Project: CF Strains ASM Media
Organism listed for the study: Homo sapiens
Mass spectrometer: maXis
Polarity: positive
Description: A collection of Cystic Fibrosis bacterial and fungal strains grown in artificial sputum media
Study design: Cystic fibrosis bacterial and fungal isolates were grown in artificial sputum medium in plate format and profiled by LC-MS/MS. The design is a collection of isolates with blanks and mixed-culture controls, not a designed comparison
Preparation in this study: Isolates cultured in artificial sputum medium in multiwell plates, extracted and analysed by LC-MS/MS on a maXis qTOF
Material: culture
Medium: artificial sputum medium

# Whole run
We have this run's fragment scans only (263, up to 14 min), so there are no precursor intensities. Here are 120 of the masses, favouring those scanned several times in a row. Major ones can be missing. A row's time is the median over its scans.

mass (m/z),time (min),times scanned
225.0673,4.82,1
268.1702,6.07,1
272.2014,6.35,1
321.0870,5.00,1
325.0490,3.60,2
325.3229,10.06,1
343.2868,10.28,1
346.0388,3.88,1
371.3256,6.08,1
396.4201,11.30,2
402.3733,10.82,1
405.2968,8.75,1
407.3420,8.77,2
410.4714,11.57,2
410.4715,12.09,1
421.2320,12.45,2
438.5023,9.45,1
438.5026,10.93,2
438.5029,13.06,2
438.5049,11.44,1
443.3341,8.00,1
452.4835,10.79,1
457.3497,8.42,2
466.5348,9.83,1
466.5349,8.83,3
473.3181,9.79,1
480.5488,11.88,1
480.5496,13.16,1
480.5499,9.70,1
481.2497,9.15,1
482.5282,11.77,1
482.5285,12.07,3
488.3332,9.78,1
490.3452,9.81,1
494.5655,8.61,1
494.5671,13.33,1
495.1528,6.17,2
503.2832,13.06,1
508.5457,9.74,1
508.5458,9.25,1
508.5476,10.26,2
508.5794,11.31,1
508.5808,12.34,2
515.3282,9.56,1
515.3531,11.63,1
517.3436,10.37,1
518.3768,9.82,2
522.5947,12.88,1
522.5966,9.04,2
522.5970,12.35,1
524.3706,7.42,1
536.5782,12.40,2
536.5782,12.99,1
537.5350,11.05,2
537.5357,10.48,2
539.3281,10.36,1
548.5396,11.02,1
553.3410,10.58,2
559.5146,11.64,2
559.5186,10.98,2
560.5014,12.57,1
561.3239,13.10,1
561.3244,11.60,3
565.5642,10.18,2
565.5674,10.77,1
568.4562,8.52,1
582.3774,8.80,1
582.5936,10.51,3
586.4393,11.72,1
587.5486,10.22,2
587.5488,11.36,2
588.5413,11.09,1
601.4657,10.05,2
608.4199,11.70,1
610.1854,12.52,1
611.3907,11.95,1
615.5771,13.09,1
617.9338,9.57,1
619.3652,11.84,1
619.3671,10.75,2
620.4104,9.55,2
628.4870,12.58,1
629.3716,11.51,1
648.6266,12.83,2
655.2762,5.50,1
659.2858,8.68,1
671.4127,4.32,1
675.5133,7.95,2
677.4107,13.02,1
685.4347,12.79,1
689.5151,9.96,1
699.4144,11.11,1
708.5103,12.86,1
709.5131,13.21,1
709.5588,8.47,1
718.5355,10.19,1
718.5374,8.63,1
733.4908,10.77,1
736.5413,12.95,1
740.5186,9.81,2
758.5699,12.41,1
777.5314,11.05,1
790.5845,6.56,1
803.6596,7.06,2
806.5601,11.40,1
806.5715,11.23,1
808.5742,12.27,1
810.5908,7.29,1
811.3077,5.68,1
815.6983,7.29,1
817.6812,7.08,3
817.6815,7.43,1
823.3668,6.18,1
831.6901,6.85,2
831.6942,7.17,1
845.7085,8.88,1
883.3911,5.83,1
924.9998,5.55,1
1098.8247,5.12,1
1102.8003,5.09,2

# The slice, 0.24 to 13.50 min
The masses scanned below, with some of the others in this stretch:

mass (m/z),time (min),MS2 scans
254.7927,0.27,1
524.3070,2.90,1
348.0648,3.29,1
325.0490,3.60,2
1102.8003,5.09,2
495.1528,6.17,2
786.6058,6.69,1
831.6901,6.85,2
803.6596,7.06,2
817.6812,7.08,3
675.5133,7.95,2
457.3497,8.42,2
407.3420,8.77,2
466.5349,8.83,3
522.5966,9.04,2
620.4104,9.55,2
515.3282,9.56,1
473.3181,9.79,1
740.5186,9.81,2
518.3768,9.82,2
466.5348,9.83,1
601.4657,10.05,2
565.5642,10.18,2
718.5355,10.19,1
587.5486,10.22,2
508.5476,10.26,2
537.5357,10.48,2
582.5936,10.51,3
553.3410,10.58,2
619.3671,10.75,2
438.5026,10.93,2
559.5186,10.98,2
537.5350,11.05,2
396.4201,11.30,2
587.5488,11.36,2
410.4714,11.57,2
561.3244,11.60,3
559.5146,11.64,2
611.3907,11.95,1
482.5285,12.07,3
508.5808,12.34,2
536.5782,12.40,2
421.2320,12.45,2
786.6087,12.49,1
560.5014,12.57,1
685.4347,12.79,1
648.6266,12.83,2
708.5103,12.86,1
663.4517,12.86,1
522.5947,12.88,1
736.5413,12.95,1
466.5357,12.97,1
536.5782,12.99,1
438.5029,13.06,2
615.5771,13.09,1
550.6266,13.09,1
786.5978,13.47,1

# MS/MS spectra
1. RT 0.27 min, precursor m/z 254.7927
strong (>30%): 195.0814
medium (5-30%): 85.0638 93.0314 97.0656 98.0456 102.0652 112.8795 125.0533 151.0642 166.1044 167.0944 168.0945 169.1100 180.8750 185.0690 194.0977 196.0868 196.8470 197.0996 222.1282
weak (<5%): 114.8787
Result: Formula: undetermined. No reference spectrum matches.

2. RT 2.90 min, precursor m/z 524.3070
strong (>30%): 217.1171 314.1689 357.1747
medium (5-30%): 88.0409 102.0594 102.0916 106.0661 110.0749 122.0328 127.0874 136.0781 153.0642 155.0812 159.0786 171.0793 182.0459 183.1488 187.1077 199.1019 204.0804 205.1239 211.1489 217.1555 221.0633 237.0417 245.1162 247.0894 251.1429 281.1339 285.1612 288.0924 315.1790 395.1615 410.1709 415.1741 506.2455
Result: Best ion formula, uncertain: C25H42N5O7+. The call may need more than this one scan. (p = 0.56)

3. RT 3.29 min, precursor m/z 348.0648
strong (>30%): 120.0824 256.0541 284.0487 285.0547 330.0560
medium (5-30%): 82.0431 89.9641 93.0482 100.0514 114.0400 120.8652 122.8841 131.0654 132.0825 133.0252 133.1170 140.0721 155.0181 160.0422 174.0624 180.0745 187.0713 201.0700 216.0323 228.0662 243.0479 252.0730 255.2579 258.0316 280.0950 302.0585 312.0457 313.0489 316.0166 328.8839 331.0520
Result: Mass differences fit H2O to 330.0560, CH2O2 + H2O to 284.0487. Formula: undetermined. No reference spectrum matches.

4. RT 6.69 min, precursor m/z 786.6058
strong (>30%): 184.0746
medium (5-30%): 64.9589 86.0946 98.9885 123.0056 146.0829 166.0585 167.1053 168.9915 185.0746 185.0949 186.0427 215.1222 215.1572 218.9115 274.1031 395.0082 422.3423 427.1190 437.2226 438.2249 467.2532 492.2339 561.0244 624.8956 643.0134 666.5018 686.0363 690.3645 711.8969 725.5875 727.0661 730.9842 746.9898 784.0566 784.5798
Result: Peaks explained: 666.5018 C35H73NO8P+, 438.2249 C19H37NO8P+, 274.1031 C8H21NO7P+. Lipid: PC 36:2 (C44H84NO8P, [M+H]+).

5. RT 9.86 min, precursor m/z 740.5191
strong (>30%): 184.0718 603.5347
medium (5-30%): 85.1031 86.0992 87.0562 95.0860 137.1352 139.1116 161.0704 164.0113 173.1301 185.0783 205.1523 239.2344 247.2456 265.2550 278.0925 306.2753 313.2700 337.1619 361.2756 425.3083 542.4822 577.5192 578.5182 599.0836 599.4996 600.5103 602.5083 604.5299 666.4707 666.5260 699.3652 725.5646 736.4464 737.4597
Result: Best ion formula, uncertain: C41H75NO8P+. (p = 0.81) Likely class: Glycerophospholipids.

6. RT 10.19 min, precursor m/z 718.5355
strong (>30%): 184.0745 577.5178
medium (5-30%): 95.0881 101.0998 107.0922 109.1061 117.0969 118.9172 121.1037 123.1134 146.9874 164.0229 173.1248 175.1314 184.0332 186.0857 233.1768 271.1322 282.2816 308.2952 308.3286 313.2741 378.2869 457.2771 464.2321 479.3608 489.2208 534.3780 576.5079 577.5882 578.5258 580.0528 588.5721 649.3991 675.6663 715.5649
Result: Composition C39H77NO8P+; not identified further. (p = 0.97) Likely class: Glycerophospholipids.

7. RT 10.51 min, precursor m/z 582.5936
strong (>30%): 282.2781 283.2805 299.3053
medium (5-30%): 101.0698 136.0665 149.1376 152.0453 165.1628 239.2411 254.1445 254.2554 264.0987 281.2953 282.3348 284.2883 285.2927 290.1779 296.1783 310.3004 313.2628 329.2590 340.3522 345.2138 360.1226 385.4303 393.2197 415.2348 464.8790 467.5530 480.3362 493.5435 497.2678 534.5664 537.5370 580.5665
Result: Composition C36H76N3O2+; not identified further. Another ion of the same compound would help confirm this. (p = 0.92)

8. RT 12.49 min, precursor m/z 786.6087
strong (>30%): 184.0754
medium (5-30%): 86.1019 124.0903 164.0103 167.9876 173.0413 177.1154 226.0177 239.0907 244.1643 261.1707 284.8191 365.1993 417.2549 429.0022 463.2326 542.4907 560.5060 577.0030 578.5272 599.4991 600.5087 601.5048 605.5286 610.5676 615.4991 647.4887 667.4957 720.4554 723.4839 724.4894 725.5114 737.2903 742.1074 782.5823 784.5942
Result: Best ion formula, uncertain: C44H85NO8P+. (p = 0.78) Likely class: Glycerophospholipids. A better scan would help confirm this.

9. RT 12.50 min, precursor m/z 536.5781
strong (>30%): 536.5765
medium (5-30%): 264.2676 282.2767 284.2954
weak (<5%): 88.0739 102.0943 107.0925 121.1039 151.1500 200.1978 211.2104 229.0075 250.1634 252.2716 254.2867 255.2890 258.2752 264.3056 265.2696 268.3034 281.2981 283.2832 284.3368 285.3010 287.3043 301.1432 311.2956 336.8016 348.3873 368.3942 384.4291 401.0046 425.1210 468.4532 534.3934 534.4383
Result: Best ion formula, uncertain: C36H74NO+. A better scan would help confirm this.

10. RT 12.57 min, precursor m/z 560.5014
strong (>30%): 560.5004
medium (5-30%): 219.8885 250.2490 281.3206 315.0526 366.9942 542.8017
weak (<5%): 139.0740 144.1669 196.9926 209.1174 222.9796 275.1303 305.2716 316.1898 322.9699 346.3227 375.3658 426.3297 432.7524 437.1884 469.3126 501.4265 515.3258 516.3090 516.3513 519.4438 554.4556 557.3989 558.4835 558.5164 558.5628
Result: Mass differences fit C3H9N to 501.4265. Composition C34H67NNaO3+; not identified further. Another ion of the same compound would help confirm this.

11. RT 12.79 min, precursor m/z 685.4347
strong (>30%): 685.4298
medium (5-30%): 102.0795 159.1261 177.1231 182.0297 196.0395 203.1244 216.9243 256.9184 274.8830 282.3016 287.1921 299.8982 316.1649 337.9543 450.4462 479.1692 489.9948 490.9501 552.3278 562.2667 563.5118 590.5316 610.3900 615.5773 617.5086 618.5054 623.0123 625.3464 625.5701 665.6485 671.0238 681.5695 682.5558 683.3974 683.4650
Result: Composition C42H63NaO4P+; not identified further. Another ion of the same compound would help confirm this.

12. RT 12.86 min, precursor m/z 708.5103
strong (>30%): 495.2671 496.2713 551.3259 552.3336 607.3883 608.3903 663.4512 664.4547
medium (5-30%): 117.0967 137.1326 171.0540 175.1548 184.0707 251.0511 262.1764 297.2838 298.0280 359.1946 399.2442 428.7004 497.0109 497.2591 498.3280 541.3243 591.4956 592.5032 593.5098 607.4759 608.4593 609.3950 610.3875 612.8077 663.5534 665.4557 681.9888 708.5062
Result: Mass differences fit C2H7N to 663.4512. Fragments with one fitting formula: 137.1326 C10H17+. Formula: undetermined. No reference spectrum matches.

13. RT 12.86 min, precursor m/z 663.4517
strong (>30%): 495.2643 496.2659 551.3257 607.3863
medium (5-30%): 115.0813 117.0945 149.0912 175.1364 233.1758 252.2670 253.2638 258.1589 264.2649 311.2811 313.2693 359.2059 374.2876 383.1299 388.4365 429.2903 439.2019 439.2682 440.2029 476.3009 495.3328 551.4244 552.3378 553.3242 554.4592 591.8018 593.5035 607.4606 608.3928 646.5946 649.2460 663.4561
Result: Mass differences fit C4H8 to 607.3863. [M+H]+ of C42H63O4P; a weak lead is Tris(2,4-di-tert-butylphenyl)phosphate, CC(C)(C)c1ccc(OP(=O)(Oc2ccc(C(C)(C)C)cc2C(C)(C)C)Oc2ccc(C(C)(C)C)cc2C(C)(C)C)c(C(C)(C)C)c1 or something close to it. (p = 0.57). Likely class: Organic phosphoric acids and derivatives.
Candidates for C42H63O4P [M+H]+, with the chance of each:
  Tris(2,4-di-tert-butylphenyl)phosphate, CC(C)(C)c1ccc(OP(=O)(Oc2ccc(C(C)(C)C)cc2C(C)(C)C)Oc2ccc(C(C)(C)C)cc2C(C)(C)C)c(C(C)(C)C)c1 (43%)
  tris(2,6-ditert-butylphenyl) phosphate, CC(C)(C)c1cccc(C(C)(C)C)c1OP(=O)(Oc1c(C(C)(C)C)cccc1C(C)(C)C)Oc1c(C(C)(C)C)cccc1C(C)(C)C (6%)
  none of these (51%)

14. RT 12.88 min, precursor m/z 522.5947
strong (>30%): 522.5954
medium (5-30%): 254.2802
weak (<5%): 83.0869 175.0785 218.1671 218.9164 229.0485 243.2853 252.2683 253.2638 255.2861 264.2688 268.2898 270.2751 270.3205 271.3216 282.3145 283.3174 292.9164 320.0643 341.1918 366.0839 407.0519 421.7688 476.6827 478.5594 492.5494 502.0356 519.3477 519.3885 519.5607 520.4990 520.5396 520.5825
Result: Best ion formula, uncertain: C36H76N+. A better scan would help confirm this.

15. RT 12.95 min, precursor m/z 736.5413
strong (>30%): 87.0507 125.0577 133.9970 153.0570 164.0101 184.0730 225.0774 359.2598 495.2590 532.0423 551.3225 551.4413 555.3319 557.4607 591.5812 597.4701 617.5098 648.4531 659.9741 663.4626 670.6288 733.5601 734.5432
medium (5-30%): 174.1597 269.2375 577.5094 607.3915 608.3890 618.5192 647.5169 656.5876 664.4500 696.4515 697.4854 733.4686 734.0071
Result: Mass differences fit SO3 to 656.5876. Fragments with one fitting formula: 174.1597 C8H20N3O+. Formula: undetermined. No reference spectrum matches.

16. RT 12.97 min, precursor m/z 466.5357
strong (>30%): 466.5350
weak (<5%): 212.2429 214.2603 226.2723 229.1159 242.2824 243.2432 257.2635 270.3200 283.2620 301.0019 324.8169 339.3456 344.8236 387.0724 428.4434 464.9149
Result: Best ion formula, uncertain: C32H68N+. A better scan would help confirm this.

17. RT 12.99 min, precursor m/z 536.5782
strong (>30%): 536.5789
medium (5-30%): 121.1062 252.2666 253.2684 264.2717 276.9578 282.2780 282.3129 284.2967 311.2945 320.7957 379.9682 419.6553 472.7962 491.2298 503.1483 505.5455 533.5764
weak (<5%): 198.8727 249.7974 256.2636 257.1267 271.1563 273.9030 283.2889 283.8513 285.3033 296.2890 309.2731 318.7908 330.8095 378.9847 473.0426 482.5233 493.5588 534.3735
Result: Assigned product ions: 284.2967 C18H38NO+, 282.2780 C18H36NO+, 256.2636 C16H34NO+, 252.2666 C17H34N+. Best ion formula, uncertain: C36H74NO+.

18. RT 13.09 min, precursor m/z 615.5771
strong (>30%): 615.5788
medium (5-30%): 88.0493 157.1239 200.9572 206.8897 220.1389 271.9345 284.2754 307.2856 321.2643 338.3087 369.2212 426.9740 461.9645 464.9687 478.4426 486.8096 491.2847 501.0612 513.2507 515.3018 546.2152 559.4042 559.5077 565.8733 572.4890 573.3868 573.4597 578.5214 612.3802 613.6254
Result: Best ion formula, uncertain: C38H76N2NaO2+. Another ion of the same compound would help confirm this.

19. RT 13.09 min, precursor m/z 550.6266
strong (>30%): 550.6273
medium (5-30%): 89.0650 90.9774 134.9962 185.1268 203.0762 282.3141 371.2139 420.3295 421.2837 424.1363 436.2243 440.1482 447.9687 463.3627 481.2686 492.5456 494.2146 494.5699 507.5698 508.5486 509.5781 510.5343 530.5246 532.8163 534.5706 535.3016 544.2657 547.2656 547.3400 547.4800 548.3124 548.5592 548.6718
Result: Fragments: 494.5699 C34H72N+, 282.3141 C19H40N+. Best ion formula, uncertain: C38H80N+. Some main peaks are unassigned, so the spectrum may be mixed.

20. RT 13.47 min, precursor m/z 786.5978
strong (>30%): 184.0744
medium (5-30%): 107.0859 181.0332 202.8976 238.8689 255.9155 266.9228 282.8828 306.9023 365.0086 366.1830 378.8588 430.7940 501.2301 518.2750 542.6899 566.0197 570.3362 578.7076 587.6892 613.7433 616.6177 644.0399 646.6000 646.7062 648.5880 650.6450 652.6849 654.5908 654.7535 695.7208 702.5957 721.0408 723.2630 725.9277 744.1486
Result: Fragments: 654.5908 C40H81NO3P+, 650.6450 C42H84NO3+, 107.0859 C8H11+. Lipid: PC 36:2 (C44H84NO8P, [M+H]+).

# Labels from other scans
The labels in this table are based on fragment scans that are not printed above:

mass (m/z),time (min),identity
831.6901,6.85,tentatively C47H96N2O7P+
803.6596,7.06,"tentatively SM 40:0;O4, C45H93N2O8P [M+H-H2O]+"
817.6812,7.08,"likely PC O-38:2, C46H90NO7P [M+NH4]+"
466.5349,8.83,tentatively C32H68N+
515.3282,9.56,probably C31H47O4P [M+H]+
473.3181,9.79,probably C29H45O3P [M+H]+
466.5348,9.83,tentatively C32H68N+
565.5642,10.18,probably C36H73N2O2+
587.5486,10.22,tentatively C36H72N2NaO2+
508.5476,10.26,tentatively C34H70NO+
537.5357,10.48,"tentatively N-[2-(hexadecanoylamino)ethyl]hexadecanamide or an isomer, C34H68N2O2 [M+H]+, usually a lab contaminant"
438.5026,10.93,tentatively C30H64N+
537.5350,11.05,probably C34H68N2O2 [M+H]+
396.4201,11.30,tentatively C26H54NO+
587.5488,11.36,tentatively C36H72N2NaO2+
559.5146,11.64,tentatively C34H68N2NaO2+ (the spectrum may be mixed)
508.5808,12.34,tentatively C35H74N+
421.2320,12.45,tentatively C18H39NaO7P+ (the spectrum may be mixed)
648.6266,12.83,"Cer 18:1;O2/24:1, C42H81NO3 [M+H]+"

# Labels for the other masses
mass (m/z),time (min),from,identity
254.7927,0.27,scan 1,unknown
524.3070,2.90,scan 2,tentatively C25H42N5O7+
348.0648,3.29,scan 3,unknown
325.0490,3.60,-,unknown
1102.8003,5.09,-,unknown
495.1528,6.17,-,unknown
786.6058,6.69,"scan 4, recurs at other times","PC 36:2, C44H84NO8P [M+H]+ (perhaps background, or a peak's tail)"
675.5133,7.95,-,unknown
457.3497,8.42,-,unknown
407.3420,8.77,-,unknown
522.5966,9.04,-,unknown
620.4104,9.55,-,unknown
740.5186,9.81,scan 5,tentatively C41H75NO8P+
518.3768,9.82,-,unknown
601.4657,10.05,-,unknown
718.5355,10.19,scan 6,C39H77NO8P+
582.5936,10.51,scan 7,probably C36H76N3O2+
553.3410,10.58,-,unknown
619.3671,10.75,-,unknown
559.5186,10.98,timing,probably [M+Na]+ of the molecule that gives 537.5350 (C34H68N2O2)
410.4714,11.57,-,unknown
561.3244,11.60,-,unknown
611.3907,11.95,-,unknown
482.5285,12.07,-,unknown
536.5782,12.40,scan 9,tentatively C36H74NO+
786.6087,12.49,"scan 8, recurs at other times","tentatively C44H85NO8P+ (perhaps background, or a peak's tail)"
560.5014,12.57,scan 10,probably C34H67NNaO3+
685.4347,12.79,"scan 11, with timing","probably [M+Na]+ of the molecule that gives 663.4517 (tentatively Tris(2,4-di-tert-butylphenyl)phosphate or an isomer), usually a lab contaminant"
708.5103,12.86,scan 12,unknown
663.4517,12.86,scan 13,"tentatively Tris(2,4-di-tert-butylphenyl)phosphate or an isomer, C42H63O4P [M+H]+, usually a lab contaminant"
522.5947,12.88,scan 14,tentatively C36H76N+
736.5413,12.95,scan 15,unknown
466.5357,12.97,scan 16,tentatively C32H68N+
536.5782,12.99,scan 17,tentatively C36H74NO+
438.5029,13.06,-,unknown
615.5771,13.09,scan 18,tentatively C38H76N2NaO2+
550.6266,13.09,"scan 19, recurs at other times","tentatively C38H80N+ (the spectrum may be mixed) (perhaps background, or a peak's tail)"
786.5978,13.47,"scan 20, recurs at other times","PC 36:2, C44H84NO8P [M+H]+ (perhaps background, or a peak's tail)"

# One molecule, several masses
- At 11.05 min, 2 masses probably come from one molecule, C34H68N2O2: 537.5350 [M+H]+ and 559.5186 [M+Na]+.
- At 12.86 min, 2 masses probably come from one molecule, tentatively Tris(2,4-di-tert-butylphenyl)phosphate or an isomer (C42H63O4P), usually a lab contaminant: 663.4517 [M+H]+ and 685.4347 [M+Na]+.